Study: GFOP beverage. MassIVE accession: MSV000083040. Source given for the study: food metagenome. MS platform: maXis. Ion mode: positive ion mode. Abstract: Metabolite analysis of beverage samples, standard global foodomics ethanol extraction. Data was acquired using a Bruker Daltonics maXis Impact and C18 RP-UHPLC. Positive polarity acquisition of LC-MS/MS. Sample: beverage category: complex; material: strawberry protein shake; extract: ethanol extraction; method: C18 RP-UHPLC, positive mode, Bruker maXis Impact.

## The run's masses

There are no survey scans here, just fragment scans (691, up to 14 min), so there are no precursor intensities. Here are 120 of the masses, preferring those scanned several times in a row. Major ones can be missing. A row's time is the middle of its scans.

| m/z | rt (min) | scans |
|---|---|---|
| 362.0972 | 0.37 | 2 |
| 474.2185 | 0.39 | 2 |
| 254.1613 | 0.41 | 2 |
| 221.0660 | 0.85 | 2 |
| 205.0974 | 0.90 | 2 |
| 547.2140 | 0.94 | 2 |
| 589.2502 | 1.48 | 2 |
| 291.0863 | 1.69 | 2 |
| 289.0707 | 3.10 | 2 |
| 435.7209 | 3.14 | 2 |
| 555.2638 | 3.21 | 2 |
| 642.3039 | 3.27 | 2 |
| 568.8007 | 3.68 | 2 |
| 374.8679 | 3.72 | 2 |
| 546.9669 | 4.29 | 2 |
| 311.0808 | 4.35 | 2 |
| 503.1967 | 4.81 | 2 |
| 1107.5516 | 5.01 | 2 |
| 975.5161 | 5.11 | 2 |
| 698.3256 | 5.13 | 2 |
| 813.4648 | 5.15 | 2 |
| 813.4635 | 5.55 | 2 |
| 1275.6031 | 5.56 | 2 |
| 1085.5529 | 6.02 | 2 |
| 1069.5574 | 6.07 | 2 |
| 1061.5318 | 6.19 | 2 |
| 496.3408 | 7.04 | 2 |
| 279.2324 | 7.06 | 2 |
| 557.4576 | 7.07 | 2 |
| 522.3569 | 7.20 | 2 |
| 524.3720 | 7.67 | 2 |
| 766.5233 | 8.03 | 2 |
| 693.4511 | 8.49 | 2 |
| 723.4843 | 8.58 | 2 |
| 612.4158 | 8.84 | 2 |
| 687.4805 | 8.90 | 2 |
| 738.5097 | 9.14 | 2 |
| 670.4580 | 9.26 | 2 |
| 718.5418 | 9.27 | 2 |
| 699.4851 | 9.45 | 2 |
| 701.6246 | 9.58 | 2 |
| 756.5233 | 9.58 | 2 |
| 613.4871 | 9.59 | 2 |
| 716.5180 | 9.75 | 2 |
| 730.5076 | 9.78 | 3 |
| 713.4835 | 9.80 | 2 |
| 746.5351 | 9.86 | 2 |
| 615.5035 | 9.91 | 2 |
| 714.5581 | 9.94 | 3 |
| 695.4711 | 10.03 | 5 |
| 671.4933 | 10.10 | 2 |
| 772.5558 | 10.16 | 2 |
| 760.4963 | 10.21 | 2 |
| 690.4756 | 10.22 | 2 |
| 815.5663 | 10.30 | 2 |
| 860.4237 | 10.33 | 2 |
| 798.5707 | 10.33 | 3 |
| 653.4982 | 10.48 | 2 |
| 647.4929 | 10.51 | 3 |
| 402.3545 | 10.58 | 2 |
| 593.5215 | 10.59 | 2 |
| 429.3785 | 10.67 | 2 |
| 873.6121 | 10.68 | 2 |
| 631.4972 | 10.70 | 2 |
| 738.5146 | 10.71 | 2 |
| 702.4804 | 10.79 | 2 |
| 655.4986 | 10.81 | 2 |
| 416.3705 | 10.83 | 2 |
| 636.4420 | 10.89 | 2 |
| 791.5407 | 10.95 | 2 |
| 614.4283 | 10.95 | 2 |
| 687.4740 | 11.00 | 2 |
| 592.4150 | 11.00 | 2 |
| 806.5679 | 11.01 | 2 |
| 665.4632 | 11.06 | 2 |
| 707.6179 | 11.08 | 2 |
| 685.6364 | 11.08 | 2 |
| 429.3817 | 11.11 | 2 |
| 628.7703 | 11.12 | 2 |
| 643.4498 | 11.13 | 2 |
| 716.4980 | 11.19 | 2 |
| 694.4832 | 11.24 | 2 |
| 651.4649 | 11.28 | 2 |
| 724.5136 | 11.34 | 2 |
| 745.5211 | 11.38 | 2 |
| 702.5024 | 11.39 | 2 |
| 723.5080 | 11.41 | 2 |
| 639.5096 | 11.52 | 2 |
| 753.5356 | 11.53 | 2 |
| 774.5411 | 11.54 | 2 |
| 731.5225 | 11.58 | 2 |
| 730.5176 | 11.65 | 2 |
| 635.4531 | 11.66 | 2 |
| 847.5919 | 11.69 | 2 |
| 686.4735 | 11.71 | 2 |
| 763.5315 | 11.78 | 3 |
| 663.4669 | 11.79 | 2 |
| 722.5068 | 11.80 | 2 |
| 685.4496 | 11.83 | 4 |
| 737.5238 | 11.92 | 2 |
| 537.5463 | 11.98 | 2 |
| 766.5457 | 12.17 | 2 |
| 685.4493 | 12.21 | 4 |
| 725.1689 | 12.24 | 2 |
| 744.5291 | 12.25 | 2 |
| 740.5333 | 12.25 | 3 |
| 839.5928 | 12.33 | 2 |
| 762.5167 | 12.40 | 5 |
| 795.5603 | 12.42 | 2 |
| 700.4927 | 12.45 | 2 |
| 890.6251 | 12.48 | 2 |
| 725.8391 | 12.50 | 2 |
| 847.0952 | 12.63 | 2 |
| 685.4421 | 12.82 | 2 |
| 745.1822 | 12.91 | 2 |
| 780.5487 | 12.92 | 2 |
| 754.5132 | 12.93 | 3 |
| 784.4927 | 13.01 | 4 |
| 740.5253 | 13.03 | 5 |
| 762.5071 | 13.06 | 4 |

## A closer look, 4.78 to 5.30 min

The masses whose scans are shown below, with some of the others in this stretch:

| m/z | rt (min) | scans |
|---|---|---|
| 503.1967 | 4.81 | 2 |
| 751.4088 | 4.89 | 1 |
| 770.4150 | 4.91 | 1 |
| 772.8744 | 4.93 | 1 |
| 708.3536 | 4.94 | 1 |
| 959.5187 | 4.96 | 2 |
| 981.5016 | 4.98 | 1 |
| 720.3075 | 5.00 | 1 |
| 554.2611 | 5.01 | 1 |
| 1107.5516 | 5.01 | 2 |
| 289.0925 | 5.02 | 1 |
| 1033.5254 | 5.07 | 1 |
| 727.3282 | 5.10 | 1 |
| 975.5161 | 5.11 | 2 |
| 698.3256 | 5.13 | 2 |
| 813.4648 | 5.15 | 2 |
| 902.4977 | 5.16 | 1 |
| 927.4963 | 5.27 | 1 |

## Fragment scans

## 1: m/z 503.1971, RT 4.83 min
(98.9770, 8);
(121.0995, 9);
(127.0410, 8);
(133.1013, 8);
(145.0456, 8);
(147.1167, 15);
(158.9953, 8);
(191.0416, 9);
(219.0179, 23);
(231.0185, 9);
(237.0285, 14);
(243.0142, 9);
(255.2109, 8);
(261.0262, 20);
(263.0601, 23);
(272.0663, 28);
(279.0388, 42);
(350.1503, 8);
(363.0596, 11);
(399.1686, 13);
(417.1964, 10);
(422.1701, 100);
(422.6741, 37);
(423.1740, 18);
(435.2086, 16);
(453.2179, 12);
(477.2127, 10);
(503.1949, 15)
Losses from the precursor: C3H2O3 to 417.1964. Low-mass fragments fit 147.1167 C11H15+, 133.1013 C10H13+.

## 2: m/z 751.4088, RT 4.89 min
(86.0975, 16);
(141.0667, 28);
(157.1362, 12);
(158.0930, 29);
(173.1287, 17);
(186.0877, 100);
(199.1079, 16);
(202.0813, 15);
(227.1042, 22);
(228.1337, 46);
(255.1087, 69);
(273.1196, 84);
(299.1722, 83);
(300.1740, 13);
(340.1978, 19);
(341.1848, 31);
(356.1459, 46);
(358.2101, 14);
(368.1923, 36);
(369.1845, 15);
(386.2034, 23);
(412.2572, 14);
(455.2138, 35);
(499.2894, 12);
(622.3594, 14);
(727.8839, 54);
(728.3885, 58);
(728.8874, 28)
Low-mass fragments fit 86.0975 C5H12N+. Commonly read as 86.0975 (leucine or isoleucine immonium), though other structures fit.

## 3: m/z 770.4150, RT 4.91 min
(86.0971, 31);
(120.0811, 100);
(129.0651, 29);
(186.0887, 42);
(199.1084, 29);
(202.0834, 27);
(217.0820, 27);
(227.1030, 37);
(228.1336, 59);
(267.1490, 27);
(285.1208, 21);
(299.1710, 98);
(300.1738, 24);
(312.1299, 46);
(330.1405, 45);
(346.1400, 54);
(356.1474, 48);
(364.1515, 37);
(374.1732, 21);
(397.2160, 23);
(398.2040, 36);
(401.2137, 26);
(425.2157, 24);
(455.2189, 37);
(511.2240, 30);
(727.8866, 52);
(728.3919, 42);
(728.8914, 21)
Low-mass fragments fit 120.0811 C8H10N+, 86.0971 C5H12N+. Commonly read as 120.0811 (phenylalanine immonium), though other structures fit.

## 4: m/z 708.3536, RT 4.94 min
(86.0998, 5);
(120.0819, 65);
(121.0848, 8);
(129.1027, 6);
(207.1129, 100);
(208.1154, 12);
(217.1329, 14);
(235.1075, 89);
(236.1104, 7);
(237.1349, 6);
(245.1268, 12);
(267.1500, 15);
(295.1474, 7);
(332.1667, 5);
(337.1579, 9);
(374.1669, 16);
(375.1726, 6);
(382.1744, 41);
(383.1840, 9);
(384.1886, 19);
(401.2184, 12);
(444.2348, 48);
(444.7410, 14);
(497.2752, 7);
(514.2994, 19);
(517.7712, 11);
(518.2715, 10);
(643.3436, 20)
Low-mass fragments fit 129.1027 C6H13N2O+, 120.0819 C8H10N+. Commonly read as 120.0819 (phenylalanine immonium), though other structures fit.

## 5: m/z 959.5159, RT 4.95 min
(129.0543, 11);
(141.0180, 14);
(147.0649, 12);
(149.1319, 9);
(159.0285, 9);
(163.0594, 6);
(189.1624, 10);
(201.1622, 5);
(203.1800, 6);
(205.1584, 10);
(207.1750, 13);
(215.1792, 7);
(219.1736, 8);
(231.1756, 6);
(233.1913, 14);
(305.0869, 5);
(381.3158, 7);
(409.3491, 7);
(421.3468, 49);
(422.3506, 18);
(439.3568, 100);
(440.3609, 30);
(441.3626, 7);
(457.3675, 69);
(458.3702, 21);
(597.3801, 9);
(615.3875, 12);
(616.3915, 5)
Tentatively CC1OC(OC2C(OC3C(OC4CCC5(C)C(CCC6(C)C5CC=C5C7CC(C)(CO)CC(O)C7(C)CCC56C)C4(C)CO)OC(C(=O)O)C(O)C3O)OC(CO)C(O)C2O)C(O)C(O)C1O or a related isomer (C48H78O19, [M+H]+).
Annotated peaks:
- 129.0543: C6H9O3+
- 141.0180: C6H5O4+
- 147.0649: C6H11O4+
- 149.1319: C11H17+
- 159.0285: C6H7O5+
- 203.1800: C15H23+
- 205.1584: C14H21O+
- 207.1750: C14H23O+
- 215.1792: C16H23+
- 219.1736: C15H23O+
- 231.1756: C16H23O+
- 233.1913: C16H25O+
- 305.0869: C12H17O9+
- 381.3158: C27H41O+
- 409.3491: C29H45O+
- 421.3468: C30H45O+
- 439.3568: C30H47O2+
- 457.3675: C30H49O3+
- 597.3801: C36H53O7+
- 615.3875: C36H55O8+
Possible structures for C48H78O19 [M+H]+ (probability):
- CC1OC(OC2C(OC3C(OC4CCC5(C)C(CCC6(C)C5CC=C5C7CC(C)(CO)CC(O)C7(C)CCC56C)C4(C)CO)OC(C(=O)O)C(O)C3O)OC(CO)C(O)C2O)C(O)C(O)C1O, p=0.26
- soyasaponin A3, CC1OC(OC2C(OC3C(OC4CCC5(C)C(CCC6(C)C5CC=C5C7CC(C)(C)C(O)C(O)C7(C)CCC56C)C4(C)CO)OC(C(=O)O)C(O)C3O)OC(CO)C(O)C2O)C(O)C(O)C1O, p=0.11
- CC1OC(OC2C(OC3C(OC4CCC5(C)C(CCC6(C)C5CC=C5C7CC(C)(CO)C(C)C(O)C7(C)CCC56C)C4CO)OC(C(=O)O)C(O)C3O)OC(CO)C(O)C2O)C(O)C(O)C1O, p=0.05
- none of these, p=0.58

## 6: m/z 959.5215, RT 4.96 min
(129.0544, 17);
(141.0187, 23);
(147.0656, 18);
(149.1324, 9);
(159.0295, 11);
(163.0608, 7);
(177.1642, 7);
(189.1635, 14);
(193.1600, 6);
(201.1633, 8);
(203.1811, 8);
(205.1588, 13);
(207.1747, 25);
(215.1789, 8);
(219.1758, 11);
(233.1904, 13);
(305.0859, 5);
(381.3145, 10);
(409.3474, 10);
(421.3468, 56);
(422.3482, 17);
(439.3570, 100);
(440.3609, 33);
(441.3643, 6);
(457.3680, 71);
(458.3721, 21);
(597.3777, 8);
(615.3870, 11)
Tentatively CC1OC(OC2C(OC3C(OC4CCC5(C)C(CCC6(C)C5CC=C5C7CC(C)(CO)CC(O)C7(C)CCC56C)C4(C)CO)OC(C(=O)O)C(O)C3O)OC(CO)C(O)C2O)C(O)C(O)C1O or a related isomer (C48H78O19, [M+H]+).
Annotated peaks:
- 129.0544: C6H9O3+
- 141.0187: C6H5O4+
- 147.0656: C6H11O4+
- 149.1324: C11H17+
- 159.0295: C6H7O5+
- 163.0608: C6H11O5+
- 177.1642: C13H21+
- 189.1635: C14H21+
- 193.1600: C13H21O+
- 201.1633: C15H21+
- 205.1588: C14H21O+
- 207.1747: C14H23O+
- 215.1789: C16H23+
- 219.1758: C15H23O+
- 233.1904: C16H25O+
- 305.0859: C12H17O9+
- 381.3145: C27H41O+
- 409.3474: C29H45O+
- 421.3468: C30H45O+
- 439.3570: C30H47O2+
- 457.3680: C30H49O3+
- 597.3777: C36H53O7+
- 615.3870: C36H55O8+
Possible structures for C48H78O19 [M+H]+ (probability):
- CC1OC(OC2C(OC3C(OC4CCC5(C)C(CCC6(C)C5CC=C5C7CC(C)(CO)CC(O)C7(C)CCC56C)C4(C)CO)OC(C(=O)O)C(O)C3O)OC(CO)C(O)C2O)C(O)C(O)C1O, p=0.26
- soyasaponin A3, CC1OC(OC2C(OC3C(OC4CCC5(C)C(CCC6(C)C5CC=C5C7CC(C)(C)C(O)C(O)C7(C)CCC56C)C4(C)CO)OC(C(=O)O)C(O)C3O)OC(CO)C(O)C2O)C(O)C(O)C1O, p=0.11
- CC1OC(OC2C(OC3C(OC4CCC5(C)C(CCC6(C)C5CC=C5C7CC(C)(CO)C(C)C(O)C7(C)CCC56C)C4CO)OC(C(=O)O)C(O)C3O)OC(CO)C(O)C2O)C(O)C(O)C1O, p=0.05
- none of these, p=0.58

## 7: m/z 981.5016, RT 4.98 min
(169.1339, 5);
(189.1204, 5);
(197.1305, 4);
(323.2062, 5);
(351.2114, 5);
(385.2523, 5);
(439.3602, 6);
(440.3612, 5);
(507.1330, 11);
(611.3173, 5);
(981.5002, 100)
Elutes with scan 5, and together they fit one molecule, C48H78O19, as [M+H]+ there and [M+Na]+ here. So this ion is probably C48H78NaO19+.
Annotated peaks:
- 323.2062: C15H31O7+
- 351.2114: C27H27+
- 439.3602: C30H47O2+
- 440.3612: C28H49NaO2+•
- 611.3173: C33H48NaO9+
- 981.5002: precursor
Possible structures for C48H78O19 [M+Na]+ (probability):
- CC1OC(OC2C(OC3C(OC4CCC5(C)C(CCC6(C)C5CC=C5C7CC(C)(CO)CC(O)C7(C)CCC56C)C4(C)CO)OC(C(=O)O)C(O)C3O)OC(CO)C(O)C2O)C(O)C(O)C1O, p=0.42
- soyasaponin A3, CC1OC(OC2C(OC3C(OC4CCC5(C)C(CCC6(C)C5CC=C5C7CC(C)(C)C(O)C(O)C7(C)CCC56C)C4(C)CO)OC(C(=O)O)C(O)C3O)OC(CO)C(O)C2O)C(O)C(O)C1O, p=0.09
- none of these, p=0.49

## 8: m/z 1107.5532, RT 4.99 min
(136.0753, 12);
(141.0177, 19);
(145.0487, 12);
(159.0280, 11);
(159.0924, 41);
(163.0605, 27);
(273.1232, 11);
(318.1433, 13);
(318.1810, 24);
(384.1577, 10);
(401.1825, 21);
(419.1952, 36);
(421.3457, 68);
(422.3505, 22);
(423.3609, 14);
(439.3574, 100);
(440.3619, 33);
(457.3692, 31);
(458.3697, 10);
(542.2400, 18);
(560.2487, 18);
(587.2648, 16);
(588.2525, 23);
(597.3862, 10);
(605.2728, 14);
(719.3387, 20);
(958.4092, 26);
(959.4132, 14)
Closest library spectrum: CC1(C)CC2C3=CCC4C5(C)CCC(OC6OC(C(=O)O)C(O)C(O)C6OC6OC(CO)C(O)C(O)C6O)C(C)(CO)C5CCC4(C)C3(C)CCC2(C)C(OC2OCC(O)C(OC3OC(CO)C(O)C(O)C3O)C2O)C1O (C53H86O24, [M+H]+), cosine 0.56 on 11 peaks; too weak to name it. Low-mass fragments fit 159.0924 C10H11N2+. Commonly read as 159.0924 (tryptophan immonium), though other structures fit.

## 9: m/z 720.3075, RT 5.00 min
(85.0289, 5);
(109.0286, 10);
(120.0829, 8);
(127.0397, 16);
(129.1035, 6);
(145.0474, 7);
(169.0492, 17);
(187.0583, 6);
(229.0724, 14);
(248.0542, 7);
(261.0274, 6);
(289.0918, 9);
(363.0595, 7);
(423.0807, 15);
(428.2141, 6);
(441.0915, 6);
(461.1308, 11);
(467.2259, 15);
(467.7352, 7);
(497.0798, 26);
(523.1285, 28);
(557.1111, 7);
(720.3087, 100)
Low-mass fragments fit 127.0397 C6H7O3+, 85.0289 C4H5O2+.

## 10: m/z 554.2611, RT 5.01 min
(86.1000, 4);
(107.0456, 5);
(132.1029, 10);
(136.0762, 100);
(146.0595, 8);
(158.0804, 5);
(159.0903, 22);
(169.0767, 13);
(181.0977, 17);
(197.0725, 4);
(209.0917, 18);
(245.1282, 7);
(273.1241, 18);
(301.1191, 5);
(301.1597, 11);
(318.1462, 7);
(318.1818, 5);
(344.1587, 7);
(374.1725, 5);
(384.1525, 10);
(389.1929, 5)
Low-mass fragments fit 136.0762 C8H10NO+, 132.1029 C6H14NO2+. Commonly read as 136.0762 (tyrosine immonium), though other structures fit.

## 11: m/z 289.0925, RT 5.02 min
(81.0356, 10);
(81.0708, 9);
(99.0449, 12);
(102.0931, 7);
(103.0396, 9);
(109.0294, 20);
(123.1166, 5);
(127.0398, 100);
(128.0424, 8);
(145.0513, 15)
The ion is C12H17O8+.
Annotated peaks:
- 81.0708: C6H9+
- 99.0449: C5H7O2+
- 103.0396: C4H7O3+
- 109.0294: C6H5O2+
- 123.1166: C9H15+
- 127.0398: C6H7O3+

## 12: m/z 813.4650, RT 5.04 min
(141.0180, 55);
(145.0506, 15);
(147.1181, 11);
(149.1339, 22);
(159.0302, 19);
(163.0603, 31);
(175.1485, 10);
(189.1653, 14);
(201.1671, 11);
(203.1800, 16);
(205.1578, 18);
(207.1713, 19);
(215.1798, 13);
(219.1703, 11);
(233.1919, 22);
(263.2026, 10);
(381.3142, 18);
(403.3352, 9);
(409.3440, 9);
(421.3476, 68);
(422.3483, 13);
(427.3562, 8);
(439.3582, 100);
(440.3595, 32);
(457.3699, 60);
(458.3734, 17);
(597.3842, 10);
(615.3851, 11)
Tentatively Kudzusaponin SA1, CC1(C)CC2C3=CCC4C5(C)CCC(OC6OC(C(=O)O)C(O)C(O)C6OC6OC(CO)C(O)C(O)C6O)C(C)(CO)C5CCC4(C)C3(C)CCC2(C)C(O)C1O or a related isomer (C42H68O15, [M+H]+).
Annotated peaks:
- 141.0180: C6H5O4+
- 145.0506: C6H9O4+
- 147.1181: C11H15+
- 163.0603: C6H11O5+
- 175.1485: C13H19+
- 203.1800: C15H23+
- 215.1798: C16H23+
- 381.3142: C27H41O+
- 403.3352: C30H43+
- 421.3476: C30H45O+
- 427.3562: C29H47O2+
- 439.3582: C30H47O2+
- 457.3699: C30H49O3+
- 597.3842: C29H57O12+
Possible structures for C42H68O15 [M+H]+ (probability):
- Kudzusaponin SA1, CC1(C)CC2C3=CCC4C5(C)CCC(OC6OC(C(=O)O)C(O)C(O)C6OC6OC(CO)C(O)C(O)C6O)C(C)(CO)C5CCC4(C)C3(C)CCC2(C)C(O)C1O, p=0.35
- CC1(CO)CCC2(CO)C(O)CC3(C)C(=CCC4C5(C)CCC(OC6OC(C(=O)O)C(O)C(OC7OC(CO)C(O)C(O)C7O)C6O)C(C)(C)C5CCC43C)C2C1, p=0.04
- CC1(CO)CC(O)C2(C)CCC3(C)C(=CCC4C5(C)CCC(OC6OC(C(=O)O)C(O)C(O)C6OC6OC(CO)C(O)C(O)C6O)C(C)(CO)C5CCC43C)C2C1, p=0.04
- none of these, p=0.57

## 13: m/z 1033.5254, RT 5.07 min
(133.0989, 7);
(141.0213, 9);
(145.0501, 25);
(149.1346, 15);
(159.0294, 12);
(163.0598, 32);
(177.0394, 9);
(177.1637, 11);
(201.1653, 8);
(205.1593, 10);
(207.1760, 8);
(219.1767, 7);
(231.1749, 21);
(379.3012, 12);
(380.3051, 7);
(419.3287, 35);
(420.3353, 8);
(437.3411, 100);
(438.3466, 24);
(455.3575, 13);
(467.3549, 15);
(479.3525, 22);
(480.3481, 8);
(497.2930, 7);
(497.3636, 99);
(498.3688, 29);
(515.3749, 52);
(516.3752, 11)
Ion C50H81O22+, likely [M+H]+ of C50H80O22; structure open. Likely class: Prenol lipids.
Annotated peaks:
- 145.0501: C6H9O4+
- 159.0294: C6H7O5+
- 163.0598: C6H11O5+
- 177.0394: C6H9O6+
- 177.1637: C13H21+
- 201.1653: C15H21+
- 205.1593: C14H21O+
- 231.1749: C16H23O+
- 379.3012: C27H39O+
- 437.3411: C30H45O2+
- 467.3549: C31H47O3+
- 479.3525: C32H47O3+
- 497.2930: C30H41O6+
- 497.3636: C32H49O4+
- 515.3749: C32H51O5+
- 516.3752: C39H48+•

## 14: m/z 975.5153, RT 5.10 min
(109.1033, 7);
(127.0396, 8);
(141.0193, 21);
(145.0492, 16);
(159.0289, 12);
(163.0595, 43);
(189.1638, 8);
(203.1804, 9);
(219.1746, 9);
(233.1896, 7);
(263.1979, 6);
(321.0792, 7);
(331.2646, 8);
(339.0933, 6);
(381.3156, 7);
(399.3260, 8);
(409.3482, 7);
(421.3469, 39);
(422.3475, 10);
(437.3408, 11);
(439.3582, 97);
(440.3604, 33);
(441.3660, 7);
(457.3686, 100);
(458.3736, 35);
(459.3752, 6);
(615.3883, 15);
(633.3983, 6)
Ion C48H79O20+, likely [M+H]+ of C48H78O20; structure open.
Annotated peaks:
- 127.0396: C6H7O3+
- 141.0193: C6H5O4+
- 145.0492: C6H9O4+
- 159.0289: C6H7O5+
- 163.0595: C6H11O5+
- 189.1638: C14H21+
- 203.1804: C15H23+
- 219.1746: C15H23O+
- 233.1896: C16H25O+
- 331.2646: C22H35O2+
- 339.0933: C12H19O11+
- 381.3156: C27H41O+
- 399.3260: C27H43O2+
- 409.3482: C29H45O+
- 421.3469: C30H45O+
- 437.3408: C30H45O2+
- 439.3582: C30H47O2+
- 457.3686: C30H49O3+
- 615.3883: C36H55O8+
- 633.3983: C36H57O9+

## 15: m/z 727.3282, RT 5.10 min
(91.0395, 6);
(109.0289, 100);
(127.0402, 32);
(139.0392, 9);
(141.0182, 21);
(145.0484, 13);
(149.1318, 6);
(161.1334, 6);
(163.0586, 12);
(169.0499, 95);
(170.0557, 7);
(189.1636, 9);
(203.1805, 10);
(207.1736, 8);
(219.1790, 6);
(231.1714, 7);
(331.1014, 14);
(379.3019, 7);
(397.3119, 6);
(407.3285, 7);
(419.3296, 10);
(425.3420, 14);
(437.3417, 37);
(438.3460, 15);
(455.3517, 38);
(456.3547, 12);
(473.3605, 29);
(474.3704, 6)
Low-mass fragments fit 161.1334 C12H17+, 109.0289 C6H5O2+, 91.0395 C3H7O3+.

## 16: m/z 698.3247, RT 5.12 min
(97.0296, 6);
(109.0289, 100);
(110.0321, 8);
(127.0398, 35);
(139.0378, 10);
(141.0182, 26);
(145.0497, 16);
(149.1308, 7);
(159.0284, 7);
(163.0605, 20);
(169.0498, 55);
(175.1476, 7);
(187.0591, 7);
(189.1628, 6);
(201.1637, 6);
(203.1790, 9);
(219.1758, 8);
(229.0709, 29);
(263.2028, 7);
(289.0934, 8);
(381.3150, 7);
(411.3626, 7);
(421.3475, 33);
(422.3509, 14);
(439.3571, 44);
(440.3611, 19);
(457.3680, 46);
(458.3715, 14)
Low-mass fragments fit 127.0398 C6H7O3+, 109.0289 C6H5O2+.

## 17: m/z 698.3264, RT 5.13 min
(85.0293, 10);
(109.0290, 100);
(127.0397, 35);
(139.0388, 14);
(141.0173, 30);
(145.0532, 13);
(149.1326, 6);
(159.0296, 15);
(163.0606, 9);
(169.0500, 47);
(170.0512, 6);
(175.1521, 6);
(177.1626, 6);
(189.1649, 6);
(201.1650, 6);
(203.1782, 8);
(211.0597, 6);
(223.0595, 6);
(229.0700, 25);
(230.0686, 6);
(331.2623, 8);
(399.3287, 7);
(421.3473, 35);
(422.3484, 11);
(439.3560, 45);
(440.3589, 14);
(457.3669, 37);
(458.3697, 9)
Low-mass fragments fit 149.1326 C11H17+, 127.0397 C6H7O3+, 109.0290 C6H5O2+, 85.0293 C4H5O2+.

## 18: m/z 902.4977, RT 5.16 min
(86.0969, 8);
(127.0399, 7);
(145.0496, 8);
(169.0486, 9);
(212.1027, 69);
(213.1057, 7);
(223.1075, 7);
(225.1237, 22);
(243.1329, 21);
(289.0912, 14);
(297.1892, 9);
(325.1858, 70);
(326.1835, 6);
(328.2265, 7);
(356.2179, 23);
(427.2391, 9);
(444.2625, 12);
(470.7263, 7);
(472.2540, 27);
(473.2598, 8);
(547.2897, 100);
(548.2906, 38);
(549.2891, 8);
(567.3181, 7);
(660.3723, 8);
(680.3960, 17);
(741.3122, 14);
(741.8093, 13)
Low-mass fragments fit 127.0399 C6H7O3+, 86.0969 C5H12N+.

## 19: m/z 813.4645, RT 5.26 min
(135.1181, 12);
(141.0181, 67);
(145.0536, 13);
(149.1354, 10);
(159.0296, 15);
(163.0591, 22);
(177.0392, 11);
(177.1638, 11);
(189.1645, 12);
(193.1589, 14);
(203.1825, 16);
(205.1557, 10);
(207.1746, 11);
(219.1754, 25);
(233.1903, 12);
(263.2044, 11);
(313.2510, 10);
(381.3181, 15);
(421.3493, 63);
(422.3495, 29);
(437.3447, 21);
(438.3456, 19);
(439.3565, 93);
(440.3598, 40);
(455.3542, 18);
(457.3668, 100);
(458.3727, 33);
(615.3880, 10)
Tentatively Kudzusaponin SA1, CC1(C)CC2C3=CCC4C5(C)CCC(OC6OC(C(=O)O)C(O)C(O)C6OC6OC(CO)C(O)C(O)C6O)C(C)(CO)C5CCC4(C)C3(C)CCC2(C)C(O)C1O or a related isomer (C42H68O15, [M+H]+).
Annotated peaks:
- 141.0181: C6H5O4+
- 159.0296: C6H7O5+
- 177.0392: C6H9O6+
- 177.1638: C13H21+
- 189.1645: C14H21+
- 193.1589: C13H21O+
- 207.1746: C14H23O+
- 219.1754: C15H23O+
- 233.1903: C16H25O+
- 381.3181: C27H41O+
- 421.3493: C30H45O+
- 437.3447: C30H45O2+
- 439.3565: C30H47O2+
- 455.3542: C30H47O3+
- 457.3668: C30H49O3+
- 615.3880: C36H55O8+
Possible structures for C42H68O15 [M+H]+ (probability):
- Kudzusaponin SA1, CC1(C)CC2C3=CCC4C5(C)CCC(OC6OC(C(=O)O)C(O)C(O)C6OC6OC(CO)C(O)C(O)C6O)C(C)(CO)C5CCC4(C)C3(C)CCC2(C)C(O)C1O, p=0.35
- CC1(CO)CCC2(CO)C(O)CC3(C)C(=CCC4C5(C)CCC(OC6OC(C(=O)O)C(O)C(OC7OC(CO)C(O)C(O)C7O)C6O)C(C)(C)C5CCC43C)C2C1, p=0.04
- CC1(CO)CC(O)C2(C)CCC3(C)C(=CCC4C5(C)CCC(OC6OC(C(=O)O)C(O)C(O)C6OC6OC(CO)C(O)C(O)C6O)C(C)(CO)C5CCC43C)C2C1, p=0.04
- none of these, p=0.57

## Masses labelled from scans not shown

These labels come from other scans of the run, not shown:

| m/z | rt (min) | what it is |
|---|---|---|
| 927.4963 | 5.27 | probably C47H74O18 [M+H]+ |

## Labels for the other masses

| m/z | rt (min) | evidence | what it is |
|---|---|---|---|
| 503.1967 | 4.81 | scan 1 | unlabelled |
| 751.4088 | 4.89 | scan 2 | unlabelled |
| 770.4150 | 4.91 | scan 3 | unlabelled |
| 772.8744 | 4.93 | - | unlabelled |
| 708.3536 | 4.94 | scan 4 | unlabelled |
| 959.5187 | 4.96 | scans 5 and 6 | tentatively CC1OC(OC2C(OC3C(OC4CCC5(C)C(CCC6(C)C5CC=C5C7CC(C)(CO)CC(O)C7(C)CCC56C)C4(C)CO)OC(C(=O)O)C(O)C3O)OC(CO)C(O)C2O)C(O)C(O)C1O or an isomer, C48H78O19 [M+H]+ |
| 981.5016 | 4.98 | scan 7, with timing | probably [M+Na]+ of the molecule that gives 959.5187 (C48H78O19) |
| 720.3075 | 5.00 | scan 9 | unlabelled |
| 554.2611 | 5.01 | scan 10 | unlabelled |
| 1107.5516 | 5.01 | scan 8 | unlabelled |
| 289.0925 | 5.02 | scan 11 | C12H17O8+ |
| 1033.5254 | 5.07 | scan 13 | probably C50H80O22 [M+H]+ |
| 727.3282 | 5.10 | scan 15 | unlabelled |
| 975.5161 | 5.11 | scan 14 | probably C48H78O20 [M+H]+ |
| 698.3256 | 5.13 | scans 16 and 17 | unlabelled |
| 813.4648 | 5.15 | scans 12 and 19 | tentatively Kudzusaponin SA1 or an isomer, C42H68O15 [M+H]+ |
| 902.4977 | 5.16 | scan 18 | unlabelled |

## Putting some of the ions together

- At 4.96 min, 2 masses probably come from one molecule, tentatively CC1OC(OC2C(OC3C(OC4CCC5(C)C(CCC6(C)C5CC=C5C7CC(C)(CO)CC(O)C7(C)CCC56C)C4(C)CO)OC(C(=O)O)C(O)C3O)OC(CO)C(O)C2O)C(O)C(O)C1O or an isomer (C48H78O19): 959.5187 [M+H]+ and 981.5016 [M+Na]+.